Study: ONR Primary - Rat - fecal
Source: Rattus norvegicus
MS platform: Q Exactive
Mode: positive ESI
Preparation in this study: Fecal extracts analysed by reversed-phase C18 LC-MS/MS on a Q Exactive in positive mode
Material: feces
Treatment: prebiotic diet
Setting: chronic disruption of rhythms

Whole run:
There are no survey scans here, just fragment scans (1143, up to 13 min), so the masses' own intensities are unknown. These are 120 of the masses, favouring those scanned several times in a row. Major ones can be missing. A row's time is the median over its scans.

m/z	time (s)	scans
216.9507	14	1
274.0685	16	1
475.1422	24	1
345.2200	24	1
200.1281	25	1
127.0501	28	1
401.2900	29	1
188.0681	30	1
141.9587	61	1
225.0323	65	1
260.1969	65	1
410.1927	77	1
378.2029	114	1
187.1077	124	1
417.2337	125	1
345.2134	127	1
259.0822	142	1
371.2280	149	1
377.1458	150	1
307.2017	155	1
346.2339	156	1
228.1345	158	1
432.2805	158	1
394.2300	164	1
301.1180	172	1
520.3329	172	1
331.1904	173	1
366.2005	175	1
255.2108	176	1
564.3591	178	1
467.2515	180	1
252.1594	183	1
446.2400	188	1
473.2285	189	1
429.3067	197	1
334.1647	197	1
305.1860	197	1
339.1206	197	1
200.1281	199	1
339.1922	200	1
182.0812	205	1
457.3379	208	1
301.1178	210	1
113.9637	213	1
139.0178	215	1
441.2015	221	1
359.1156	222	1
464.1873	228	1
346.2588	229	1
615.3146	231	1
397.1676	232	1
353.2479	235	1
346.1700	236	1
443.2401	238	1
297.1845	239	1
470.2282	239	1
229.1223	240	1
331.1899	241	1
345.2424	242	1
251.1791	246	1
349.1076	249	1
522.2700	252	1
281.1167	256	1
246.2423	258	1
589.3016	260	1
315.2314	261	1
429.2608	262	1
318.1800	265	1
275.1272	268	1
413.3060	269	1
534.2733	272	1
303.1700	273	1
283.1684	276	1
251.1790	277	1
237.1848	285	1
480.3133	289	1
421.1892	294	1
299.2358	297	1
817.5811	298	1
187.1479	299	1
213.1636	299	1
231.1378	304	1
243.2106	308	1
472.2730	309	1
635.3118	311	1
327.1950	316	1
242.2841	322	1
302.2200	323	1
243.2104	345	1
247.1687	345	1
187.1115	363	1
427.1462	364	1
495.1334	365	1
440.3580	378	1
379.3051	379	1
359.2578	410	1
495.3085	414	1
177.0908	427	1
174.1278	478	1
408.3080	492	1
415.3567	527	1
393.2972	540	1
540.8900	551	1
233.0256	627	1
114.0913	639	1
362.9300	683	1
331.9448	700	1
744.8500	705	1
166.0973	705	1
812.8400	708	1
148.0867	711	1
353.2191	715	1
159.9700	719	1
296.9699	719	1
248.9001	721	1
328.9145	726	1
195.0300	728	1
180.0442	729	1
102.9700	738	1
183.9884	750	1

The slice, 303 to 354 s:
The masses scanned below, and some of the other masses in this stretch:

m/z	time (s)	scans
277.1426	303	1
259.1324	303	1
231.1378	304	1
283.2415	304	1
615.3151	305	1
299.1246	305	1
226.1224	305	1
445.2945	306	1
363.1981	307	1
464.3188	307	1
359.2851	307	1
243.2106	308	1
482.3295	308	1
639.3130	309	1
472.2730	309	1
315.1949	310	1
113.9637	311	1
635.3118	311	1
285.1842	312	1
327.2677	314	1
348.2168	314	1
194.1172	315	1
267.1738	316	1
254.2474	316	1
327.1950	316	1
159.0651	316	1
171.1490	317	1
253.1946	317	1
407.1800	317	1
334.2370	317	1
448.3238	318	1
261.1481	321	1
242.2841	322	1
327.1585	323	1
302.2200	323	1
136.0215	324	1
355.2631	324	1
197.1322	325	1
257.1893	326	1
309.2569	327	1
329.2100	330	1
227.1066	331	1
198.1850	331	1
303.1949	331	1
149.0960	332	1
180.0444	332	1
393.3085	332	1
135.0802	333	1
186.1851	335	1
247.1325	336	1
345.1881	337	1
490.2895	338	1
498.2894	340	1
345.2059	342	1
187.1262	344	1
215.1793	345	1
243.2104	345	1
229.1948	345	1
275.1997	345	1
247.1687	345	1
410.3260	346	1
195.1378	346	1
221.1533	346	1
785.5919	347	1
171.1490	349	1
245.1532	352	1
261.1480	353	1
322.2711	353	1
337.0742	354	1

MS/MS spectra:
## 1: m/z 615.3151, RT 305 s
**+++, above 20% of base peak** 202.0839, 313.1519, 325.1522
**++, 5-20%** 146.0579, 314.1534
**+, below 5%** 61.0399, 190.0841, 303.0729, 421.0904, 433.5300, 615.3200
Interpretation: [M+Na]+ of C33H44N4O6, probably Urobilinogen, CCC1=C(C)C(Cc2[nH]c(Cc3[nH]c(CC4NC(=O)C(C)=C4CC)c(C)c3CCC(=O)O)c(CCC(=O)O)c2C)NC1=O. Likely class: Tetrapyrroles and derivatives.
Possible structures for C33H44N4O6 [M+Na]+ (probability): Urobilinogen, CCC1=C(C)C(Cc2[nH]c(Cc3[nH]c(CC4NC(=O)C(C)=C4CC)c(C)c3CCC(=O)O)c(CCC(=O)O)c2C)NC1=O 0.73; CCC1=C(C)C(Cc2[nH]c(Cc3[nH]c(CC4NC(=O)C(CC)=C4C)c(C)c3CCC(=O)O)c(CCC(=O)O)c2C)NC1=O 0.08; something else 0.19
Assigned peaks: 146.0579 = C7H9NNaO+; 190.0841 = C9H13NNaO2+; 202.0839 = C10H13NNaO2+; 325.1522 = C17H22N2NaO3+; 615.3200 = C33H44N4NaO6+ precursor

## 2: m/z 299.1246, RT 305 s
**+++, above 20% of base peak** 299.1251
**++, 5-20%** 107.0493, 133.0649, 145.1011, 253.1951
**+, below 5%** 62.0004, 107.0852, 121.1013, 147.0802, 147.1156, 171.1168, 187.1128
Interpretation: C16H20NaO4+; most likely C16H20O4 as [M+Na]+. No structure assigned. A better scan would help confirm this.
Assigned peaks: 107.0493 = C7H7O+ (C9H13NaO3 lost); 107.0852 = C8H11+ (C8H9NaO4 lost); 121.1013 = C9H13+ (C7H7NaO4 lost); 133.0649 = C9H9O+ (C7H11NaO3 lost); 145.1011 = C11H13+ (C5H7NaO4 lost); 147.0802 = C10H11O+ (C6H9NaO3 lost); 171.1168 = C13H15+ (C3H5NaO4 lost); 187.1128 = C13H15O+ (C3H5NaO3 lost); 299.1251 = C16H20NaO4+ precursor

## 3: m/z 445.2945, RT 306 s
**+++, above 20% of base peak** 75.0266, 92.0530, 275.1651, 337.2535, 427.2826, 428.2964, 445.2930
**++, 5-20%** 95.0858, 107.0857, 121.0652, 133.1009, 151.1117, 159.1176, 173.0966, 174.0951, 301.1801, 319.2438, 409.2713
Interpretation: Tentative composition C27H41O5+.

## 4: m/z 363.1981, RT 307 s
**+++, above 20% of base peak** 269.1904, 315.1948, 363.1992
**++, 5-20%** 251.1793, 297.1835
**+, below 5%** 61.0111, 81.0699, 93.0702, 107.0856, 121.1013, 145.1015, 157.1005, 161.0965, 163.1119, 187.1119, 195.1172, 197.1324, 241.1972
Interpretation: Mass differences fit CH4S to 315.1948. Fragments with one fitting formula: 163.1119 C11H15O+, 145.1015 C11H13+, 121.1013 C9H13+, 107.0856 C8H11+, 93.0702 C7H9+, 81.0699 C6H9+. Tentative formulas, best first: C21H31O3S+, score 0.17.

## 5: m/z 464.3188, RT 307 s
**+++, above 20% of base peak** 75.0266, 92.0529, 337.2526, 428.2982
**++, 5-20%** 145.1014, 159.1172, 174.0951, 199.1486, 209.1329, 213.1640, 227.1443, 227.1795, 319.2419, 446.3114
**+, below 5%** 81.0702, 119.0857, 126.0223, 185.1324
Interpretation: [M+H-H2O]+ of C27H47NO4S; best candidate, uncertain: CSCCNC(=O)CCC(C)C1CCC2C3C(O)CC4CC(O)CCC4(C)C3CC(O)C12C. Likely class: Steroids and steroid derivatives.
Possible structures for C27H47NO4S [M+H-H2O]+ (probability): CSCCNC(=O)CCC(C)C1CCC2C3C(O)CC4CC(O)CCC4(C)C3CC(O)C12C 0.58; CSCCNC(=O)CCC(C)C1CCC2C3C(O)C(O)C4CC(O)CCC4(C)C3CCC12C 0.09; something else 0.33
Assigned peaks: 75.0266 = C3H7S+; 81.0702 = C6H9+; 92.0529 = C3H10NS+; 119.0857 = C9H11+; 126.0223 = C2H8NO3S+; 145.1014 = C11H13+; 159.1172 = C12H15+; 174.0951 = C8H16NOS+; 185.1324 = C14H17+; 199.1486 = C15H19+; 209.1329 = C16H17+; 213.1640 = C16H21+; 227.1795 = C17H23+; 319.2419 = C24H31+; 337.2526 = C24H33O+; 428.2982 = C27H42NOS+ (2 H2O lost)

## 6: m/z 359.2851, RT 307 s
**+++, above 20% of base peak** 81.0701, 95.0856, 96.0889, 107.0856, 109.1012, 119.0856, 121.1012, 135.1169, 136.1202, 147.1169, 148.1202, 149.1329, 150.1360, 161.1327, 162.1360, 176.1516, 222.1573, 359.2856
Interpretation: Fragments with one fitting formula: 149.1329 C11H17+, 147.1169 C11H15+, 135.1169 C10H15+, 121.1012 C9H13+, 119.0856 C9H11+, 109.1012 C8H13+, 107.0856 C8H11+, 95.0856 C7H11+, 81.0701 C6H9+.

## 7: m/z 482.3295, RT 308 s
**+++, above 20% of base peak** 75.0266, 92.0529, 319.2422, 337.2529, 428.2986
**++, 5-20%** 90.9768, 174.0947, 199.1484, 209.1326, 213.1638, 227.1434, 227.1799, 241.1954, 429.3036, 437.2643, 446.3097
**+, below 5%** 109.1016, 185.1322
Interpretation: Elutes with scan 5, and the two masses fit one molecule, C27H47NO4S, as [M+H-H2O]+ there and [M+H]+ here. That would make the ion C27H48NO4S+.
Assigned peaks: 75.0266 = C3H7S+; 92.0529 = C3H10NS+; 174.0947 = C8H16NOS+; 185.1322 = C14H17+; 199.1484 = C15H19+; 209.1326 = C16H17+; 213.1638 = C16H21+; 227.1434 = C16H19O+; 227.1799 = C17H23+; 241.1954 = C18H25+; 319.2422 = C24H31+; 337.2529 = C24H33O+; 428.2986 = C27H42NOS+ (3 H2O lost); 446.3097 = C27H44NO2S+ (2 H2O lost)

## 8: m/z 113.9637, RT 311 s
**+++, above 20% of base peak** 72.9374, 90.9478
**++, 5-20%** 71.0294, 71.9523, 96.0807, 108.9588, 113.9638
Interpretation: Reads as iron adduct ion (FeC2H4NO+).

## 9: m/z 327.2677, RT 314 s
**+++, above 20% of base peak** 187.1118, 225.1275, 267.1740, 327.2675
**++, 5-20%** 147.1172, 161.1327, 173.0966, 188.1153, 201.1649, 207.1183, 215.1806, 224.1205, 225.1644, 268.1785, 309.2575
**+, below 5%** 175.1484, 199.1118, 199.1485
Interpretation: The ion is C23H35O+.

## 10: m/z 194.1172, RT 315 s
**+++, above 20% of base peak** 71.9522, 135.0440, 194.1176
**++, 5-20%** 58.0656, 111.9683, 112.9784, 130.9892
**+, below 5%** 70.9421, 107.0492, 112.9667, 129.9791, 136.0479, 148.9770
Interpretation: C11H16NO2+; most likely C11H16NO2 as [M]+. No structure assigned.
Possible structures for C11H16NO2 [M]+ (probability): (4-carboxyphenyl)methyl-trimethylazanium, C[N+](C)(C)Cc1ccc(C(=O)O)cc1 0.48; (3-carboxyphenyl)methyl-trimethylazanium, C[N+](C)(C)Cc1cccc(C(=O)O)c1 0.03; something else 0.49
Assigned peaks: 58.0656 = C3H8N+ (C8H8O2 lost); 107.0492 = C7H7O+ (C4H9NO lost); 135.0440 = C8H7O2+ (C3H9N lost); 194.1176 = C11H16NO2+ precursor

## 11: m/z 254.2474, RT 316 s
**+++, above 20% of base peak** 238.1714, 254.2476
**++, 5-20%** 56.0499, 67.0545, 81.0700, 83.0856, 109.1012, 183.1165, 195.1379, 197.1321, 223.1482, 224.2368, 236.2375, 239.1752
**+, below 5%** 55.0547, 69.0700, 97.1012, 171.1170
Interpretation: The ion is C16H32NO+.

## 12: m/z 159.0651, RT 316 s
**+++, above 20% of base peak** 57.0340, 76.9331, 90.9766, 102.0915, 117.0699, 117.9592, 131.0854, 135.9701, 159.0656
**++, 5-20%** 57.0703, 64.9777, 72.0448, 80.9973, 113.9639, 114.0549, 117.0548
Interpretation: Likely inorganic or metal-containing ion. A better scan would help confirm this.

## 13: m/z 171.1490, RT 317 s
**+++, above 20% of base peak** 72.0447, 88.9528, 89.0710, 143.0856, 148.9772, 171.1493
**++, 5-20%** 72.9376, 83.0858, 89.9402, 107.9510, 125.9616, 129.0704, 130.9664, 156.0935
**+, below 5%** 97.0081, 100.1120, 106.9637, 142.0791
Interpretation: C9H19N2O+; most likely C9H18N2O as [M+H]+. No structure assigned.

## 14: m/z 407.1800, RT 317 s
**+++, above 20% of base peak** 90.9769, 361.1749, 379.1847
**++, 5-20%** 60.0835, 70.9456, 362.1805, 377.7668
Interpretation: Mass differences fit CO to 379.1847, CH2O2 to 361.1749.

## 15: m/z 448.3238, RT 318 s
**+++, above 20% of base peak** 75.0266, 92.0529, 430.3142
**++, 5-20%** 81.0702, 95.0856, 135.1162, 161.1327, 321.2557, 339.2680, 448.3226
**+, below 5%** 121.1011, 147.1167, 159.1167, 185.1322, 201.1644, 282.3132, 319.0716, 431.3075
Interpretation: Tentative composition C27H46NO2S+.
Possible structures for C27H47NO3S [M+H-H2O]+ (probability): CSCCNC(=O)CCC(C)C1CCC2C3C(O)CC4CC(O)CCC4(C)C3CCC12C 0.41; CSCCNC(=O)CCC(C)C1CCC2C3CCC4CC(O)CCC4(C)C3CC(O)C12C 0.05; something else 0.54
Assigned peaks: 75.0266 = C3H7S+; 81.0702 = C6H9+; 92.0529 = C3H10NS+; 95.0856 = C7H11+; 121.1011 = C9H13+; 135.1162 = C10H15+; 147.1167 = C11H15+; 161.1327 = C12H17+; 201.1644 = C15H21+; 339.2680 = C24H35O+; 430.3142 = C27H44NOS+ (H2O lost); 448.3226 = C27H46NO2S+ precursor

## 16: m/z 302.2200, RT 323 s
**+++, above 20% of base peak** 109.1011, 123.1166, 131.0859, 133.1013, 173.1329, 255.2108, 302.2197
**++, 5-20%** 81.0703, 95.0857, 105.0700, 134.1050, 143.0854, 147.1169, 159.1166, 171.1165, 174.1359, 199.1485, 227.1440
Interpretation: Fragments with one fitting formula: 147.1169 C11H15+, 133.1013 C10H13+, 123.1166 C9H15+, 109.1011 C8H13+, 105.0700 C8H9+, 95.0857 C7H11+, 81.0703 C6H9+.

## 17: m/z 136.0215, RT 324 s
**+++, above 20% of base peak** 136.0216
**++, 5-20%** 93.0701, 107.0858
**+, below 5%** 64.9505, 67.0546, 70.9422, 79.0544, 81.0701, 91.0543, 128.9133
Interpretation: Likely inorganic or metal-containing ion. A better scan would help confirm this.

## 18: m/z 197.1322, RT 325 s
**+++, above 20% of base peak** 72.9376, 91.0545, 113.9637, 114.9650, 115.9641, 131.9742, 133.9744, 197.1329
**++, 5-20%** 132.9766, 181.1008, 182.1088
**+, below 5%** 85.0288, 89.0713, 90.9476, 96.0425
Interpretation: Tentative composition C15H17+. A better scan would help confirm this. Some main peaks are unassigned, so the spectrum may be mixed.

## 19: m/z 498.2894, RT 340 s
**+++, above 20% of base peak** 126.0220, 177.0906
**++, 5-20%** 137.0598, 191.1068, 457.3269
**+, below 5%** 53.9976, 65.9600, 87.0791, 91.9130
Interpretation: Tentative formulas, best first: C26H44NO6S+, score 0.10.

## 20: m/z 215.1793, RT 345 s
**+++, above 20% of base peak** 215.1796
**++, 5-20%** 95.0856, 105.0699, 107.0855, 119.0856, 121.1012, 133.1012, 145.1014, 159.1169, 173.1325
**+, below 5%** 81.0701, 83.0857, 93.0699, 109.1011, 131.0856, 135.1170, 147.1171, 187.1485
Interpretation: The ion is C16H23+.
Assigned peaks: 81.0701 = C6H9+ (C10H14 lost); 83.0857 = C6H11+ (C10H12 lost); 93.0699 = C7H9+ (C9H14 lost); 95.0856 = C7H11+ (C9H12 lost); 105.0699 = C8H9+ (C8H14 lost); 107.0855 = C8H11+ (C8H12 lost); 109.1011 = C8H13+ (C8H10 lost); 119.0856 = C9H11+ (C7H12 lost); 121.1012 = C9H13+ (C7H10 lost); 131.0856 = C10H11+ (C6H12 lost); 133.1012 = C10H13+ (C6H10 lost); 135.1170 = C10H15+ (C6H8 lost); 145.1014 = C11H13+ (C5H10 lost); 147.1171 = C11H15+ (C5H8 lost); 159.1169 = C12H15+ (C4H8 lost); 173.1325 = C13H17+ (C3H6 lost); 187.1485 = C14H19+ (C2H4 lost); 215.1796 = C16H23+ precursor

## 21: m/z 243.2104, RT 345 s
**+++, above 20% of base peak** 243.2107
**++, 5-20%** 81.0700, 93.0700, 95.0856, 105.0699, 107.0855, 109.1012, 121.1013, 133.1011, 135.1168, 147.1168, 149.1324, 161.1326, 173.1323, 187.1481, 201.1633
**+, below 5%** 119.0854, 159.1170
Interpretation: The ion is C18H27+.
Assigned peaks: 81.0700 = C6H9+ (C12H18 lost); 93.0700 = C7H9+ (C11H18 lost); 95.0856 = C7H11+ (C11H16 lost); 105.0699 = C8H9+ (C10H18 lost); 107.0855 = C8H11+ (C10H16 lost); 109.1012 = C8H13+ (C10H14 lost); 119.0854 = C9H11+ (C9H16 lost); 121.1013 = C9H13+ (C9H14 lost); 133.1011 = C10H13+ (C8H14 lost); 135.1168 = C10H15+ (C8H12 lost); 147.1168 = C11H15+ (C7H12 lost); 149.1324 = C11H17+ (C7H10 lost); 159.1170 = C12H15+ (C6H12 lost); 161.1326 = C12H17+ (C6H10 lost); 173.1323 = C13H17+ (C5H10 lost); 187.1481 = C14H19+ (C4H8 lost); 201.1633 = C15H21+ (C3H6 lost); 243.2107 = C18H27+ precursor

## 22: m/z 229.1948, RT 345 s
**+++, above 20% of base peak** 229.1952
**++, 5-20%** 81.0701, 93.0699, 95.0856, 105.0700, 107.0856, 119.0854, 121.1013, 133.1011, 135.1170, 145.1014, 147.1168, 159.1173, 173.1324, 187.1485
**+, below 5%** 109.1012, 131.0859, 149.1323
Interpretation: The ion is C17H25+.
Assigned peaks: 81.0701 = C6H9+ (C11H16 lost); 93.0699 = C7H9+ (C10H16 lost); 95.0856 = C7H11+ (C10H14 lost); 105.0700 = C8H9+ (C9H16 lost); 107.0856 = C8H11+ (C9H14 lost); 109.1012 = C8H13+ (C9H12 lost); 119.0854 = C9H11+ (C8H14 lost); 121.1013 = C9H13+ (C8H12 lost); 131.0859 = C10H11+ (C7H14 lost); 133.1011 = C10H13+ (C7H12 lost); 135.1170 = C10H15+ (C7H10 lost); 145.1014 = C11H13+ (C6H12 lost); 147.1168 = C11H15+ (C6H10 lost); 149.1323 = C11H17+ (C6H8 lost); 159.1173 = C12H15+ (C5H10 lost); 173.1324 = C13H17+ (C4H8 lost); 187.1485 = C14H19+ (C3H6 lost); 229.1952 = C17H25+ precursor

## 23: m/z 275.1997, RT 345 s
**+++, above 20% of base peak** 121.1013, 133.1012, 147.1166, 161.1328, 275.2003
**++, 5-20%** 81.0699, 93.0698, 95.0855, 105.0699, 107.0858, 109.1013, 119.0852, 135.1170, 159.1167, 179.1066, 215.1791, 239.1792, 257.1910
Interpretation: The ion is C18H27O2+. Likely class: Fatty Acyls.
Assigned peaks: 81.0699 = C6H9+ (C12H18O2 lost); 93.0698 = C7H9+ (C11H18O2 lost); 95.0855 = C7H11+ (C11H16O2 lost); 105.0699 = C8H9+ (C10H18O2 lost); 107.0858 = C8H11+ (C10H16O2 lost); 109.1013 = C8H13+ (C10H14O2 lost); 119.0852 = C9H11+ (C9H16O2 lost); 121.1013 = C9H13+ (C9H14O2 lost); 133.1012 = C10H13+ (C8H14O2 lost); 135.1170 = C10H15+ (C8H12O2 lost); 147.1166 = C11H15+ (C7H12O2 lost); 159.1167 = C12H15+ (C6H12O2 lost); 161.1328 = C12H17+ (C6H10O2 lost); 179.1066 = C11H15O2+ (C7H12 lost); 215.1791 = C16H23+ (C2H4O2 lost); 239.1792 = C18H23+ (2 H2O lost); 257.1910 = C18H25O+ (H2O lost); 275.2003 = C18H27O2+ precursor

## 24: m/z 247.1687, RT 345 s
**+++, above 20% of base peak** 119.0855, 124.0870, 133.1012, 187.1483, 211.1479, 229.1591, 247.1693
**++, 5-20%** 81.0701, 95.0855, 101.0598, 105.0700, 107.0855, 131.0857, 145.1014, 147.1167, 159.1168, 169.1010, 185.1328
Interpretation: The ion is C16H23O2+.
Assigned peaks: 81.0701 = C6H9+ (C10H14O2 lost); 95.0855 = C7H11+ (C9H12O2 lost); 101.0598 = C5H9O2+ (C11H14 lost); 105.0700 = C8H9+ (C8H14O2 lost); 107.0855 = C8H11+ (C8H12O2 lost); 119.0855 = C9H11+ (C7H12O2 lost); 131.0857 = C10H11+ (C6H12O2 lost); 133.1012 = C10H13+ (C6H10O2 lost); 145.1014 = C11H13+ (C5H10O2 lost); 147.1167 = C11H15+ (C5H8O2 lost); 159.1168 = C12H15+ (C4H8O2 lost); 169.1010 = C13H13+; 185.1328 = C14H17+ (C2H6O2 lost); 187.1483 = C14H19+ (C2H4O2 lost); 211.1479 = C16H19+ (2 H2O lost); 229.1591 = C16H21O+ (H2O lost); 247.1693 = C16H23O2+ precursor

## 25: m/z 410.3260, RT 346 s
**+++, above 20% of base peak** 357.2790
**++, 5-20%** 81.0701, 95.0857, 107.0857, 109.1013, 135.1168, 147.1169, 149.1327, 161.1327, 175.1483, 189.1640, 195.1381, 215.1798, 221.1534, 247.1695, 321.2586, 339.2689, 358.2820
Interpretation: [M+NH4]+ of C24H40O4: ChenoDeoxyCholic acid, CC(CCC(=O)O)C1CCC2C3C(O)CC4CC(O)CCC4(C)C3CCC12C, or an isomer much like it. Likely class: Steroids and steroid derivatives.
Assigned peaks: 81.0701 = C6H9+; 95.0857 = C7H11+; 107.0857 = C8H11+; 109.1013 = C8H13+; 135.1168 = C10H15+; 147.1169 = C11H15+; 149.1327 = C11H17+; 161.1327 = C12H17+; 175.1483 = C13H19+; 189.1640 = C14H21+; 195.1381 = C12H19O2+; 215.1798 = C16H23+; 221.1534 = C14H21O2+ (C10H23NO2 lost); 321.2586 = C24H33+; 339.2689 = C24H35O+; 357.2790 = C24H37O2+ (2 H2O + NH3 lost)

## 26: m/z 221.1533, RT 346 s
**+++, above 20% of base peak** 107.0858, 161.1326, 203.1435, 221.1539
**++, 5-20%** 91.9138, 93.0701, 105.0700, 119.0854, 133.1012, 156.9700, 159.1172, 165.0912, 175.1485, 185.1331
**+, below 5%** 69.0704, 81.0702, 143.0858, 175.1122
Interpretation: C14H21O2+; most likely C14H20O2 as [M+H]+. No structure assigned.
Assigned peaks: 81.0702 = C6H9+ (C8H12O2 lost); 93.0701 = C7H9+ (C7H12O2 lost); 105.0700 = C8H9+ (C6H12O2 lost); 107.0858 = C8H11+ (C6H10O2 lost); 119.0854 = C9H11+ (C5H10O2 lost); 133.1012 = C10H13+ (C4H8O2 lost); 143.0858 = C11H11+; 159.1172 = C12H15+ (C2H6O2 lost); 161.1326 = C12H17+ (C2H4O2 lost); 165.0912 = C10H13O2+ (C4H8 lost); 175.1122 = C12H15O+ (C2H6O lost); 175.1485 = C13H19+ (CH2O2 lost); 185.1331 = C14H17+ (2 H2O lost); 203.1435 = C14H19O+ (H2O lost); 221.1539 = C14H21O2+ precursor

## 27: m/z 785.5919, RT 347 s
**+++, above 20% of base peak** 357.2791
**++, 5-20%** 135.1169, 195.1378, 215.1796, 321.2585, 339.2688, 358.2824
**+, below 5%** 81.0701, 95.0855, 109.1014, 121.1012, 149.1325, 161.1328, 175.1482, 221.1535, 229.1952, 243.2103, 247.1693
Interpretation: Comes out with scan 25, and together they fit one molecule, C24H40O4, as [M+NH4]+ there and [2M+H]+ here. That would make the ion C48H81O8+.
Assigned peaks: 95.0855 = C7H11+; 135.1169 = C10H15+; 149.1325 = C11H17+; 161.1328 = C12H17+; 175.1482 = C13H19+; 195.1378 = C12H19O2+; 215.1796 = C16H23+; 221.1535 = C14H21O2+; 243.2103 = C18H27+; 247.1693 = C16H23O2+; 321.2585 = C24H33+; 339.2688 = C24H35O+; 357.2791 = C24H37O2+

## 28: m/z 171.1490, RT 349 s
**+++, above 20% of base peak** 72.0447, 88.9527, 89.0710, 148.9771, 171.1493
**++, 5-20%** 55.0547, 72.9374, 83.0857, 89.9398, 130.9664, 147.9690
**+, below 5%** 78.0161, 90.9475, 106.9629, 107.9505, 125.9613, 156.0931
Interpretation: The ion is C9H19N2O+.
Possible structures for C9H18N2O [M+H]+ (probability): 3-Cyclohexyl-1,1-dimethylurea, CN(C)C(=O)NC1CCCCC1 0.38; something else 0.62
Assigned peaks: 55.0547 = C4H7+ (C5H12N2O lost); 72.0447 = C3H6NO+ (C6H13N lost); 83.0857 = C6H11+ (C3H8N2O lost); 89.0710 = C3H9N2O+ (C6H10 lost); 171.1493 = C9H19N2O+ precursor

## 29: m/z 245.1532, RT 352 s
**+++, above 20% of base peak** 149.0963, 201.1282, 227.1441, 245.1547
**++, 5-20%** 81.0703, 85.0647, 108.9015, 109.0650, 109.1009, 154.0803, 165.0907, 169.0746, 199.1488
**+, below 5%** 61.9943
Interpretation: The ion is C16H21O2+. Likely class: Benzopyrans.
Assigned peaks: 81.0703 = C6H9+ (C10H12O2 lost); 85.0647 = C5H9O+ (C11H12O lost); 109.0650 = C7H9O+ (C9H12O lost); 109.1009 = C8H13+ (C8H8O2 lost); 149.0963 = C10H13O+ (C6H8O lost); 165.0907 = C10H13O2+ (C6H8 lost); 199.1488 = C15H19+ (CH2O2 lost); 201.1282 = C14H17O+ (C2H4O lost); 227.1441 = C16H19O+ (H2O lost); 245.1547 = C16H21O2+ precursor

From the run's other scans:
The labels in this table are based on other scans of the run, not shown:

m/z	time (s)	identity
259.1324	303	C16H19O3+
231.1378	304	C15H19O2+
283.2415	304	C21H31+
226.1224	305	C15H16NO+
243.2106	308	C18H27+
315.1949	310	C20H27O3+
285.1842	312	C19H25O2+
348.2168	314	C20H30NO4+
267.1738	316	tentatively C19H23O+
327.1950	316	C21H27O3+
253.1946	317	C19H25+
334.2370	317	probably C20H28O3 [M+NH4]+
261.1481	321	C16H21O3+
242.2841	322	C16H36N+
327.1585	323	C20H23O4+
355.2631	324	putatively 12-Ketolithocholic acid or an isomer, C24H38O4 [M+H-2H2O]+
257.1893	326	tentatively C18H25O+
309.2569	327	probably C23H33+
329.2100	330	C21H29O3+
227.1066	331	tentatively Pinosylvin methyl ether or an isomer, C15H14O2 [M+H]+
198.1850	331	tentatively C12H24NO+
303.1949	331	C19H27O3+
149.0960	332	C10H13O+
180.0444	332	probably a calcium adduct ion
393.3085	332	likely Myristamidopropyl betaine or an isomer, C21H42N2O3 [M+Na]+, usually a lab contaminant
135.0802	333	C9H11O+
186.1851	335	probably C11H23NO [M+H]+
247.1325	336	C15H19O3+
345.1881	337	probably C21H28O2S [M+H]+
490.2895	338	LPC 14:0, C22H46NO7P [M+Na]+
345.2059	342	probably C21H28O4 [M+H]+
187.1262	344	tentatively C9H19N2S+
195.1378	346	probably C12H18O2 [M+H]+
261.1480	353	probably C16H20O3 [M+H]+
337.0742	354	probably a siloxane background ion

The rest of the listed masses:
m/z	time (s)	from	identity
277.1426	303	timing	probably [M+H]+ of the molecule that gives 299.1246 (C16H20O4)
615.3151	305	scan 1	likely Urobilinogen, C33H44N4O6 [M+Na]+
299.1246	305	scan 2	probably C16H20O4 [M+Na]+
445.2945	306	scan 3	tentatively C27H41O5+
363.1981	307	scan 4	not assigned
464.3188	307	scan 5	tentatively CSCCNC(=O)CCC(C)C1CCC2C3C(O)CC4CC(O)CCC4(C)C3CC(O)C12C, C27H47NO4S [M+H-H2O]+
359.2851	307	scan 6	not assigned
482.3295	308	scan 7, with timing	probably [M+H]+ of the molecule that gives 464.3188 (C27H47NO4S)
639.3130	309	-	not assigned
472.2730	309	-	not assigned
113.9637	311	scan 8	probably an iron adduct ion
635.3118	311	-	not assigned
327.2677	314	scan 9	probably C23H35O+
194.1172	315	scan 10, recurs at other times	probably C11H16NO2 [M]+ (perhaps background, or a peak's tail)
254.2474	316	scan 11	probably C16H32NO+
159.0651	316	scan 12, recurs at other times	probably an inorganic or metal-containing ion (perhaps background, or a peak's tail)
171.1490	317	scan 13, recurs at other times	probably C9H18N2O [M+H]+ (perhaps background, or a peak's tail)
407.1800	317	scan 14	not assigned
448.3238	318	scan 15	tentatively C27H46NO2S+
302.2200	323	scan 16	not assigned
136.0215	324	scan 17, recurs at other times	probably an inorganic or metal-containing ion (perhaps background, or a peak's tail)
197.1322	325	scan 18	tentatively C15H17+ (the spectrum may be mixed)
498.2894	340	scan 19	not assigned
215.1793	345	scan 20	C16H23+
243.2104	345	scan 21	C18H27+
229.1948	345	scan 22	C17H25+
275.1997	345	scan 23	C18H27O2+
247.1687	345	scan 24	C16H23O2+
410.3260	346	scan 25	ChenoDeoxyCholic acid or an isomer, C24H40O4 [M+NH4]+
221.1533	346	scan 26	probably C14H20O2 [M+H]+
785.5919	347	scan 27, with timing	probably [2M+H]+ of the molecule that gives 410.3260 (ChenoDeoxyCholic acid or an isomer)
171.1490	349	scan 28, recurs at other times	C9H19N2O+ (perhaps background, or a peak's tail)
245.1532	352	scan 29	C16H21O2+
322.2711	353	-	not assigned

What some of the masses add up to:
- At 305 s, 2 masses probably come from one molecule, C16H20O4: 299.1246 [M+Na]+ and 277.1426 [M+H]+.
- At 307 s, 2 masses probably come from one molecule, tentatively CSCCNC(=O)CCC(C)C1CCC2C3C(O)CC4CC(O)CCC4(C)C3CC(O)C12C (C27H47NO4S): 464.3188 [M+H-H2O]+ and 482.3295 [M+H]+.
- At 346 s, 2 masses probably come from one molecule, ChenoDeoxyCholic acid or an isomer (C24H40O4): 410.3260 [M+NH4]+ and 785.5919 [2M+H]+.